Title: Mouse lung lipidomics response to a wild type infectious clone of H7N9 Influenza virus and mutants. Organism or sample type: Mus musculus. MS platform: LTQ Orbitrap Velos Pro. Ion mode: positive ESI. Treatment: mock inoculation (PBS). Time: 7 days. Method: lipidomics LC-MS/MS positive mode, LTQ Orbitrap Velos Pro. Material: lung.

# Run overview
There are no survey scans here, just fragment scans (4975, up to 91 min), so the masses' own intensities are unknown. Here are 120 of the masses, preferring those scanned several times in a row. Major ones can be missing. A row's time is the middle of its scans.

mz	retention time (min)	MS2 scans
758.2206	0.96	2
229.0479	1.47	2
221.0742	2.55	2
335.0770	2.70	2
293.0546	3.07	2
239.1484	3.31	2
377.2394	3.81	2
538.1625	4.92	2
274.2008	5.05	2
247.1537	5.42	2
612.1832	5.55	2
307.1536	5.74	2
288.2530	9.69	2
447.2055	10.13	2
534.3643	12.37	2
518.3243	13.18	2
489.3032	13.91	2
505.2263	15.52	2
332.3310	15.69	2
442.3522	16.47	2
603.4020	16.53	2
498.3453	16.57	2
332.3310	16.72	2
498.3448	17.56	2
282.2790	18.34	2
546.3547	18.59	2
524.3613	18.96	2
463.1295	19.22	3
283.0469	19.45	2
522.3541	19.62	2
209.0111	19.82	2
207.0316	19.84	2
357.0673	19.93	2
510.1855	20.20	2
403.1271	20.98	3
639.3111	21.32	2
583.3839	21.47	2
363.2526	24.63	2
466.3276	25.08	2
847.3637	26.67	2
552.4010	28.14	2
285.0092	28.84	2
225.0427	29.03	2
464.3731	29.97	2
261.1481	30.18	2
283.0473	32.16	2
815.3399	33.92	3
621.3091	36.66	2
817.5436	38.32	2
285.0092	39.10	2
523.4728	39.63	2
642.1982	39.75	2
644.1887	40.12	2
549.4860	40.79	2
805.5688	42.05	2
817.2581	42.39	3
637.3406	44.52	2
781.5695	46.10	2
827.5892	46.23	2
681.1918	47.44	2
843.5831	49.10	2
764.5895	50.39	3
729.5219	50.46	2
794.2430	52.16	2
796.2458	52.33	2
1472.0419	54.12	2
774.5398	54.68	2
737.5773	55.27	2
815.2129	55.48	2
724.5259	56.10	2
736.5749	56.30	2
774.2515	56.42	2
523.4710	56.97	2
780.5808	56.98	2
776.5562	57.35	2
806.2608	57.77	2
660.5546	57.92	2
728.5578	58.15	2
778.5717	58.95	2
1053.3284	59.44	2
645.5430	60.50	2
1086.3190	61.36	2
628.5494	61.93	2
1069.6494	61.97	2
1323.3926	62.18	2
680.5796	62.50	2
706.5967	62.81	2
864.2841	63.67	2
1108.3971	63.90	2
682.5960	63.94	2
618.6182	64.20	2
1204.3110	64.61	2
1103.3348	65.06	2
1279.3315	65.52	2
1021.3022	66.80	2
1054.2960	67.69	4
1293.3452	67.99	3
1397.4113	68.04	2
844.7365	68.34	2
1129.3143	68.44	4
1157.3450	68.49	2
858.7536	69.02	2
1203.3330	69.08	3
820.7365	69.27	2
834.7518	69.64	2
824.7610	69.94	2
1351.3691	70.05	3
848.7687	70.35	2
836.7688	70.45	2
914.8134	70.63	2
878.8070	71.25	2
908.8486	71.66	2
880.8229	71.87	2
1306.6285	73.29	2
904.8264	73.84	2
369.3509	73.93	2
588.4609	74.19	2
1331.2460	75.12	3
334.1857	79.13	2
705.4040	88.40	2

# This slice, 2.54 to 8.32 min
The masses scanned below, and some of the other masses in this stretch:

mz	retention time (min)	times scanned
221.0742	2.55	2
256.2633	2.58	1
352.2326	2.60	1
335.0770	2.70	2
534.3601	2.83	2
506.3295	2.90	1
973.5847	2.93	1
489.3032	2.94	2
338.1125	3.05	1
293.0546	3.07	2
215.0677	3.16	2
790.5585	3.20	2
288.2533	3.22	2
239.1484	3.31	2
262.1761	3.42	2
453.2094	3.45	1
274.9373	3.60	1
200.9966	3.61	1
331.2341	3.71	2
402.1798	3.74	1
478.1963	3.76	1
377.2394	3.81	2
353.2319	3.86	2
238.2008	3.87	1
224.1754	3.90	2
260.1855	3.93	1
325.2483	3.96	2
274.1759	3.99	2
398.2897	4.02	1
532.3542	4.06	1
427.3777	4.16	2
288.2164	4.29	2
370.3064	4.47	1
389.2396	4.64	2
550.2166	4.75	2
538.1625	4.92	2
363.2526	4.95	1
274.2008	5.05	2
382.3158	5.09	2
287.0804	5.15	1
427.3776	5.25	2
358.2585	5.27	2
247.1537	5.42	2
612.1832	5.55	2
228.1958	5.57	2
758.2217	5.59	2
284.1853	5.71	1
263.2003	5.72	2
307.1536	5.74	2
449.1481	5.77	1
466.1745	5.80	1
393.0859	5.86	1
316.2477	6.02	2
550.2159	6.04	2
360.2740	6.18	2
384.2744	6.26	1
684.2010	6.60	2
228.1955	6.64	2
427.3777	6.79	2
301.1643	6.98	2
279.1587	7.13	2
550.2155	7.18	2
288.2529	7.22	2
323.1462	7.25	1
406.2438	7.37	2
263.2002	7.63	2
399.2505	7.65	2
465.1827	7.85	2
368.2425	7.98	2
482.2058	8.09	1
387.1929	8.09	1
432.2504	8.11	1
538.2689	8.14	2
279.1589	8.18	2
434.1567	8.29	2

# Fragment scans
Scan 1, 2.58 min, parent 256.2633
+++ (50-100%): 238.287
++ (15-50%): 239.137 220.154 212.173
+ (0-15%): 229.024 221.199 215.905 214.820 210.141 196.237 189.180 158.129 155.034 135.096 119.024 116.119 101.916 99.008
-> Best ion formula, uncertain: C16H34NO+. Much of the strong signal is not assigned to this ion.

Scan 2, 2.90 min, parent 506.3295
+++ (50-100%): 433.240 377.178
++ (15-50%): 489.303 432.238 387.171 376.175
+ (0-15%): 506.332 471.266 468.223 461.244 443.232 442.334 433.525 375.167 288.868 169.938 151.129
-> Precursor loses NH3 to 489.303. Candidate ion formulas, none certain: C29H48NO4S+ 0.36. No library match.

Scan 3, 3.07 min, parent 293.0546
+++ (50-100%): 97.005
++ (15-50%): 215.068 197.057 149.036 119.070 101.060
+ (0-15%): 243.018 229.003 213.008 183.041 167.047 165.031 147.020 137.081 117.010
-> Low-mass fragments fit 119.070 C5H11O3+, 101.060 C5H9O2+. Candidate ion formulas, none certain: C7H19O8P2+ 0.23; C12H15NaO5P+ 0.09. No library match.

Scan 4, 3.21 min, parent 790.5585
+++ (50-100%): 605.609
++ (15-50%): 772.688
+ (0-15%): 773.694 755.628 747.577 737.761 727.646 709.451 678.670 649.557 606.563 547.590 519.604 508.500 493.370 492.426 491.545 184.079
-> Best ion formula, uncertain: C42H81NO10P+. Confidence 0.59.

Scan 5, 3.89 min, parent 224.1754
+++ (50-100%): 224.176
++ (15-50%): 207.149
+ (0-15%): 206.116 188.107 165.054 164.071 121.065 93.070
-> Precursor loses NH3 to 207.149. Fragment formulas: 207.149 C12H19N2O+, 121.065 C8H9O+, 93.070 C7H9+. Likely formula C12H21N3O ([M+H]+, ion C12H22N3O+). Confidence 0.75.

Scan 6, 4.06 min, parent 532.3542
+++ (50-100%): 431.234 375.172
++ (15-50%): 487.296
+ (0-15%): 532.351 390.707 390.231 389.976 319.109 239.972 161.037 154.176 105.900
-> Precursor loses C2H7N to 487.296. Candidate ion formulas, none certain: C31H51NO4P+ 0.76. If right, neutral C31H50NO4P, [M+H]+. If C31H51NO4P+: fragments: 487.296 C29H44O4P+, 431.234 C25H36O4P+, 375.172 C21H28O4P+. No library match.

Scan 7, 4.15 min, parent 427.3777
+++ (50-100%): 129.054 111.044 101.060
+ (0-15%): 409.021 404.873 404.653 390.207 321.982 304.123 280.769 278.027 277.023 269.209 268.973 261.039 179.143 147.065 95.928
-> Fragment formulas: 129.054 C6H9O3+, 111.044 C6H7O2+. Likely formula C26H50O4 ([M+H]+, ion C26H51O4+). Confidence 0.98. Class: Fatty Acyls.
Chance of each structure for C26H50O4 [M+H]+: bis(8-methylnonyl) hexanedioate, CC(C)CCCCCCCOC(=O)CCCCC(=O)OCCCCCCCC(C)C, p=0.21 | didecyl hexanedioate, CCCCCCCCCCOC(=O)CCCCC(=O)OCCCCCCCCCC, p=0.08 | bis(5-methyl-2-propan-2-ylhexyl) hexanedioate, CC(C)CCC(COC(=O)CCCCC(=O)OCC(CCC(C)C)C(C)C)C(C)C, p=0.03 | not listed, p=0.68

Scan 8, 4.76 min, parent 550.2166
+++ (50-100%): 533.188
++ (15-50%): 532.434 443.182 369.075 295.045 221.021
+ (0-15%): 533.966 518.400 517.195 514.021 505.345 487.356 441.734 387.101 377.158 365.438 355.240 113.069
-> Reads as siloxane background ion. This scan alone may not settle the call. Confidence 0.93.

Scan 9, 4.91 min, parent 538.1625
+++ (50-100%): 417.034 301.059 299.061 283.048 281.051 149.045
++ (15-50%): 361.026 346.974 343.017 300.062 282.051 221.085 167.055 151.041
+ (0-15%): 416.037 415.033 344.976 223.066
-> Low-mass fragments fit 149.045 C5H9O5+. No formula scored well. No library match.

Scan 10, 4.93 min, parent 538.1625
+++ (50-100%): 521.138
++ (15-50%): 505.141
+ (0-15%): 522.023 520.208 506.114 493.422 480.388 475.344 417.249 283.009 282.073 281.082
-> Precursor loses NH3 to 521.138. Candidate ion formulas, none certain: C27H28N3O7S+ 0.46; C21H27F3N3O10+ 0.15. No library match.

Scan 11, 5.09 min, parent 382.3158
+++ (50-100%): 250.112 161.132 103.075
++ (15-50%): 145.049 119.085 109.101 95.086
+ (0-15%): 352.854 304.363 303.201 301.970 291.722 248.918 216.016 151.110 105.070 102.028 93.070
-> Low-mass fragments fit 161.132 C12H17+, 119.085 C9H11+, 109.101 C8H13+, 103.075 C5H11O2+, 95.086 C7H11+. No formula scored well. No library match.

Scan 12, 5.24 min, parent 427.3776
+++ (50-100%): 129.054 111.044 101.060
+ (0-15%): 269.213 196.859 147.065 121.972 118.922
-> Likely formula C26H50O4 ([M+H]+, ion C26H51O4+). Confidence 0.99.
Chance of each structure for C26H50O4 [M+H]+: bis(8-methylnonyl) hexanedioate, CC(C)CCCCCCCOC(=O)CCCCC(=O)OCCCCCCCC(C)C, p=0.21 | didecyl hexanedioate, CCCCCCCCCCOC(=O)CCCCC(=O)OCCCCCCCCCC, p=0.08 | bis(5-methyl-2-propan-2-ylhexyl) hexanedioate, CC(C)CCC(COC(=O)CCCCC(=O)OCC(CCC(C)C)C(C)C)C(C)C, p=0.03 | not listed, p=0.68

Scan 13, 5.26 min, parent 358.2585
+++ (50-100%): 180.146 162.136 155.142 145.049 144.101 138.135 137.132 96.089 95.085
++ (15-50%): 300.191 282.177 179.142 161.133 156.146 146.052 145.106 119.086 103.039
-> Low-mass fragments fit 137.132 C10H17+, 119.086 C9H11+, 103.039 C4H7O3+, 95.085 C7H11+. No formula scored well. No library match.

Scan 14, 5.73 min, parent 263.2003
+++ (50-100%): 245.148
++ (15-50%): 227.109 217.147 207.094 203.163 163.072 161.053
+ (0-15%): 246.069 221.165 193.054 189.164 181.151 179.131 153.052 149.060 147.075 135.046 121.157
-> Composition C17H27O2+; not identified further. This scan alone may not settle the call. Much of the strong signal is not assigned to this ion.

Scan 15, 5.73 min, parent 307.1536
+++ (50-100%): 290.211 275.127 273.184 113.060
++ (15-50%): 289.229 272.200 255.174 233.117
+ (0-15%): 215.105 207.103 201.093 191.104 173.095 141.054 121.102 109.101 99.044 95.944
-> Precursor loses CH4O to 275.127. Fragment formulas: 275.127 C16H19O4+, 113.060 C6H9O2+. Best ion formula, uncertain: C17H23O5+.

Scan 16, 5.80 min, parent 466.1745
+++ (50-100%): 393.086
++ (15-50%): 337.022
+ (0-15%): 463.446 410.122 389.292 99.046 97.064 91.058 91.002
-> No formula scored well. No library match.

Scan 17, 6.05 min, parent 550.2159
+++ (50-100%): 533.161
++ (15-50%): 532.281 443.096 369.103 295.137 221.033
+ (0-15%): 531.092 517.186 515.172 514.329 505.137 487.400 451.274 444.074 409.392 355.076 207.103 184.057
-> Reads as siloxane background ion. This scan alone may not settle the call. Confidence 0.93.

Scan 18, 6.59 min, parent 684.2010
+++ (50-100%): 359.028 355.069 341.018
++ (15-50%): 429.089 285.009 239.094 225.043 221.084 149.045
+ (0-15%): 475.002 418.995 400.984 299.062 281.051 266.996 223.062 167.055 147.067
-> Reads as siloxane background ion. Confidence 0.95.

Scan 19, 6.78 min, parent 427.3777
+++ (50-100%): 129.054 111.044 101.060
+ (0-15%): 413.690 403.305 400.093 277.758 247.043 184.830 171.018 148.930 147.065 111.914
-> Peaks explained: 147.065 C6H11O4+, 129.054 C6H9O3+, 111.044 C6H7O2+, 101.060 C5H9O2+. Likely formula C26H50O4 ([M+H]+, ion C26H51O4+). Confidence 0.99. Class: Fatty Acyls.
Chance of each structure for C26H50O4 [M+H]+: bis(8-methylnonyl) hexanedioate, CC(C)CCCCCCCOC(=O)CCCCC(=O)OCCCCCCCC(C)C, p=0.21 | didecyl hexanedioate, CCCCCCCCCCOC(=O)CCCCC(=O)OCCCCCCCCCC, p=0.08 | bis(5-methyl-2-propan-2-ylhexyl) hexanedioate, CC(C)CCC(COC(=O)CCCCC(=O)OCC(CCC(C)C)C(C)C)C(C)C, p=0.03 | not listed, p=0.68

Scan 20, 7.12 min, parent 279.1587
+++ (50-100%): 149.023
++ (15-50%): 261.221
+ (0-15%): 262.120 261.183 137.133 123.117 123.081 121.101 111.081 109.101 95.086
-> Assigned ions: 149.023 C8H5O3+, 123.117 C9H15+. Likely formula C16H22O4 ([M+H]+, ion C16H23O4+). Confidence 0.94. Class: Benzene and substituted derivatives.

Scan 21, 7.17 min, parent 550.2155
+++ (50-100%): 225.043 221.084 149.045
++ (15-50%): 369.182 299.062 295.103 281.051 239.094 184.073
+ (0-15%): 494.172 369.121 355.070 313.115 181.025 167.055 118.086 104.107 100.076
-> Low-mass fragments fit 118.086 C5H12NO2+, 104.107 C5H14NO+, 100.076 C5H10NO+. No formula scored well. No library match.

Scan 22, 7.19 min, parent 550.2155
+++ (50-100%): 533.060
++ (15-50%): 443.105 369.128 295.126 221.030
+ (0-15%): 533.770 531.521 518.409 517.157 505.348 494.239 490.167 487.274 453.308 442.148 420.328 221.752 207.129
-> Reads as siloxane background ion. This scan alone may not settle the call. Confidence 0.93.

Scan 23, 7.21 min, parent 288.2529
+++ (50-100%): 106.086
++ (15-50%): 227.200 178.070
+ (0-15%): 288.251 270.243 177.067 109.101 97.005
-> Fragments: 270.243 C16H32NO2+, 227.200 C14H27O2+, 106.086 C4H12NO2+. [M+H]+ of C16H33NO3; probably Lauryl diethanolamide, CCCCCCCCCCCC(=O)N(CCO)CCO or a near isomer. Confidence 0.82.
Chance of each structure for C16H33NO3 [M+H]+: Lauryl diethanolamide, CCCCCCCCCCCC(=O)N(CCO)CCO, p=0.43 | not listed, p=0.57

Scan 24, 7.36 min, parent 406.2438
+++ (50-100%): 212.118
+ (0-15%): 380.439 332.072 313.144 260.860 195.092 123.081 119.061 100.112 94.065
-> No formula scored well. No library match.

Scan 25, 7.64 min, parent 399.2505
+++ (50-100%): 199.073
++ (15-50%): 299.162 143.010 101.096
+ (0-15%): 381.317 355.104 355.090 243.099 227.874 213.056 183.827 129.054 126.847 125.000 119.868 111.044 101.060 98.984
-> [M+H]+ of C18H39O7P; probably Tri(butoxyethyl)phosphate, CCCCOCCOP(=O)(OCCOCCCC)OCCOCCCC or a near isomer. Confidence 0.90.
Chance of each structure for C18H39O7P [M+H]+: Tri(butoxyethyl)phosphate, CCCCOCCOP(=O)(OCCOCCCC)OCCOCCCC, p=0.45 | not listed, p=0.55

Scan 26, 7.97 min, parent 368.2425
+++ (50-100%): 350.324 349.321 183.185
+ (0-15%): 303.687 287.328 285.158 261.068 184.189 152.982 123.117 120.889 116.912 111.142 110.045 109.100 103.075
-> Low-mass fragments fit 123.117 C9H15+, 103.075 C5H11O2+. No formula scored well. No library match.

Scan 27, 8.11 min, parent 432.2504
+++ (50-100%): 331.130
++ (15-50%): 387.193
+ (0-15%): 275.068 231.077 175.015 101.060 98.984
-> Precursor loses C2H7N to 387.193. Candidate ion formulas, none certain: C21H39NO6P+ 0.47. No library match.

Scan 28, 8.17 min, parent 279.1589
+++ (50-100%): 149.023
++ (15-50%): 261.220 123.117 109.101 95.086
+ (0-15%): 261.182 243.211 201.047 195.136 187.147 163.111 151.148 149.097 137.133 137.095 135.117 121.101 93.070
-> Assigned ions: 149.023 C8H5O3+, 137.133 C10H17+, 123.117 C9H15+, 121.101 C9H13+, 109.101 C8H13+, 95.086 C7H11+. Likely formula C16H22O4 ([M+H]+, ion C16H23O4+). Confidence 0.96. Class: Benzene and substituted derivatives.

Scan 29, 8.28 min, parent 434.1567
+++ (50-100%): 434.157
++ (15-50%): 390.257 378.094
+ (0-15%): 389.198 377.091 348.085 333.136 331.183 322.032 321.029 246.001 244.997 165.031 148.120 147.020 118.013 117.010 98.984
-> Precursor loses C4H8 to 378.094. Assigned ions: 378.094 C19H17NNaO6+, 322.032 C15H9NNaO6+. Best ion formula, uncertain: C23H25NNaO6+.

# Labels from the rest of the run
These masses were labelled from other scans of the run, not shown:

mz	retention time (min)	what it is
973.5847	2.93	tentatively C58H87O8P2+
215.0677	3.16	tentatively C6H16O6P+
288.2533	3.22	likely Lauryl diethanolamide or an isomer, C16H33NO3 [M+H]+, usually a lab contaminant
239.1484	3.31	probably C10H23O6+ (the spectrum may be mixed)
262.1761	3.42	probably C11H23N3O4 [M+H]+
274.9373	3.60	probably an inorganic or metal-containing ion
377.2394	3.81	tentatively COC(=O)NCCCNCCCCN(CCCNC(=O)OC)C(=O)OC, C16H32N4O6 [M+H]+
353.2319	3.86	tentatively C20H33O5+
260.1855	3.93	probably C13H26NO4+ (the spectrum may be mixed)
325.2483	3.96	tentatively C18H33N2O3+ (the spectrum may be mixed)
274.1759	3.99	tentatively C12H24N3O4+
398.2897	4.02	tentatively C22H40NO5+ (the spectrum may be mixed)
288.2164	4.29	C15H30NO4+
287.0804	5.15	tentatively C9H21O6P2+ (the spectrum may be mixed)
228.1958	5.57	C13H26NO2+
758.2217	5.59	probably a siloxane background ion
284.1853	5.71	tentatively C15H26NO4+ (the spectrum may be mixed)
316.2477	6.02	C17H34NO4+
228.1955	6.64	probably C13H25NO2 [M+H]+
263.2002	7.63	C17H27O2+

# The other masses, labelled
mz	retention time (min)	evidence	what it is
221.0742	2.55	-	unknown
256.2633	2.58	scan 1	tentatively C16H34NO+ (the spectrum may be mixed)
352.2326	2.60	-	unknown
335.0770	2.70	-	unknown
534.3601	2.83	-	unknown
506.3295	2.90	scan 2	unknown
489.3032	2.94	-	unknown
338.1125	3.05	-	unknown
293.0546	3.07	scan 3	unknown
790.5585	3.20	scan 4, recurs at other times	tentatively C42H81NO10P+ (perhaps background, or a peak's tail)
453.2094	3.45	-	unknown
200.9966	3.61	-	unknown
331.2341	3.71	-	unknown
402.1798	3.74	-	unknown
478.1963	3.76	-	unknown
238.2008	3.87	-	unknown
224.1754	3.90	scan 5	probably C12H21N3O [M+H]+
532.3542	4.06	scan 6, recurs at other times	unknown (perhaps background, or a peak's tail)
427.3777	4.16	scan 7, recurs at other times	probably C26H50O4 [M+H]+ (perhaps background, or a peak's tail)
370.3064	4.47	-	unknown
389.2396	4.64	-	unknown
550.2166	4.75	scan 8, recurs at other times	probably a siloxane background ion (perhaps background, or a peak's tail)
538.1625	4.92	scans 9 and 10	unknown
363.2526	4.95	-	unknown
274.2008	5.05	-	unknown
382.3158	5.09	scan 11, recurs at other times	unknown (perhaps background, or a peak's tail)
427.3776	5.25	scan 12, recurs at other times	probably C26H50O4 [M+H]+ (perhaps background, or a peak's tail)
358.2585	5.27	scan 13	unknown
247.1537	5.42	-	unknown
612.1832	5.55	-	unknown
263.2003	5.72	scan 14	probably C17H27O2+ (the spectrum may be mixed)
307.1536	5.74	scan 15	tentatively C17H23O5+
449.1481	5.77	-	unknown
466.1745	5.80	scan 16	unknown
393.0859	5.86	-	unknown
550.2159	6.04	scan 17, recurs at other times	probably a siloxane background ion (perhaps background, or a peak's tail)
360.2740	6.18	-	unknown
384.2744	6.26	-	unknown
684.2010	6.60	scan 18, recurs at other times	probably a siloxane background ion (perhaps background, or a peak's tail)
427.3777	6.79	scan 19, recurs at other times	probably C26H50O4 [M+H]+ (perhaps background, or a peak's tail)
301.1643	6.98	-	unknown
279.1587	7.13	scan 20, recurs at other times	probably C16H22O4 [M+H]+ (perhaps background, or a peak's tail)
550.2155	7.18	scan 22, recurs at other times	probably a siloxane background ion (perhaps background, or a peak's tail)
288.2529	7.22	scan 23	likely Lauryl diethanolamide or an isomer, C16H33NO3 [M+H]+, usually a lab contaminant
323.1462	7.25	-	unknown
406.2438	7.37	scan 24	unknown
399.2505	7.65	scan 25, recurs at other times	likely Tri(butoxyethyl)phosphate or an isomer, C18H39O7P [M+H]+, usually a lab contaminant (perhaps background, or a peak's tail)
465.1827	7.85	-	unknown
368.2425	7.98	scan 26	unknown
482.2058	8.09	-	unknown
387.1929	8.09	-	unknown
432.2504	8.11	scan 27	unknown
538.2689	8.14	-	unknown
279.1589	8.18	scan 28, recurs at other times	probably C16H22O4 [M+H]+ (perhaps background, or a peak's tail)
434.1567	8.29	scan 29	tentatively C23H25NNaO6+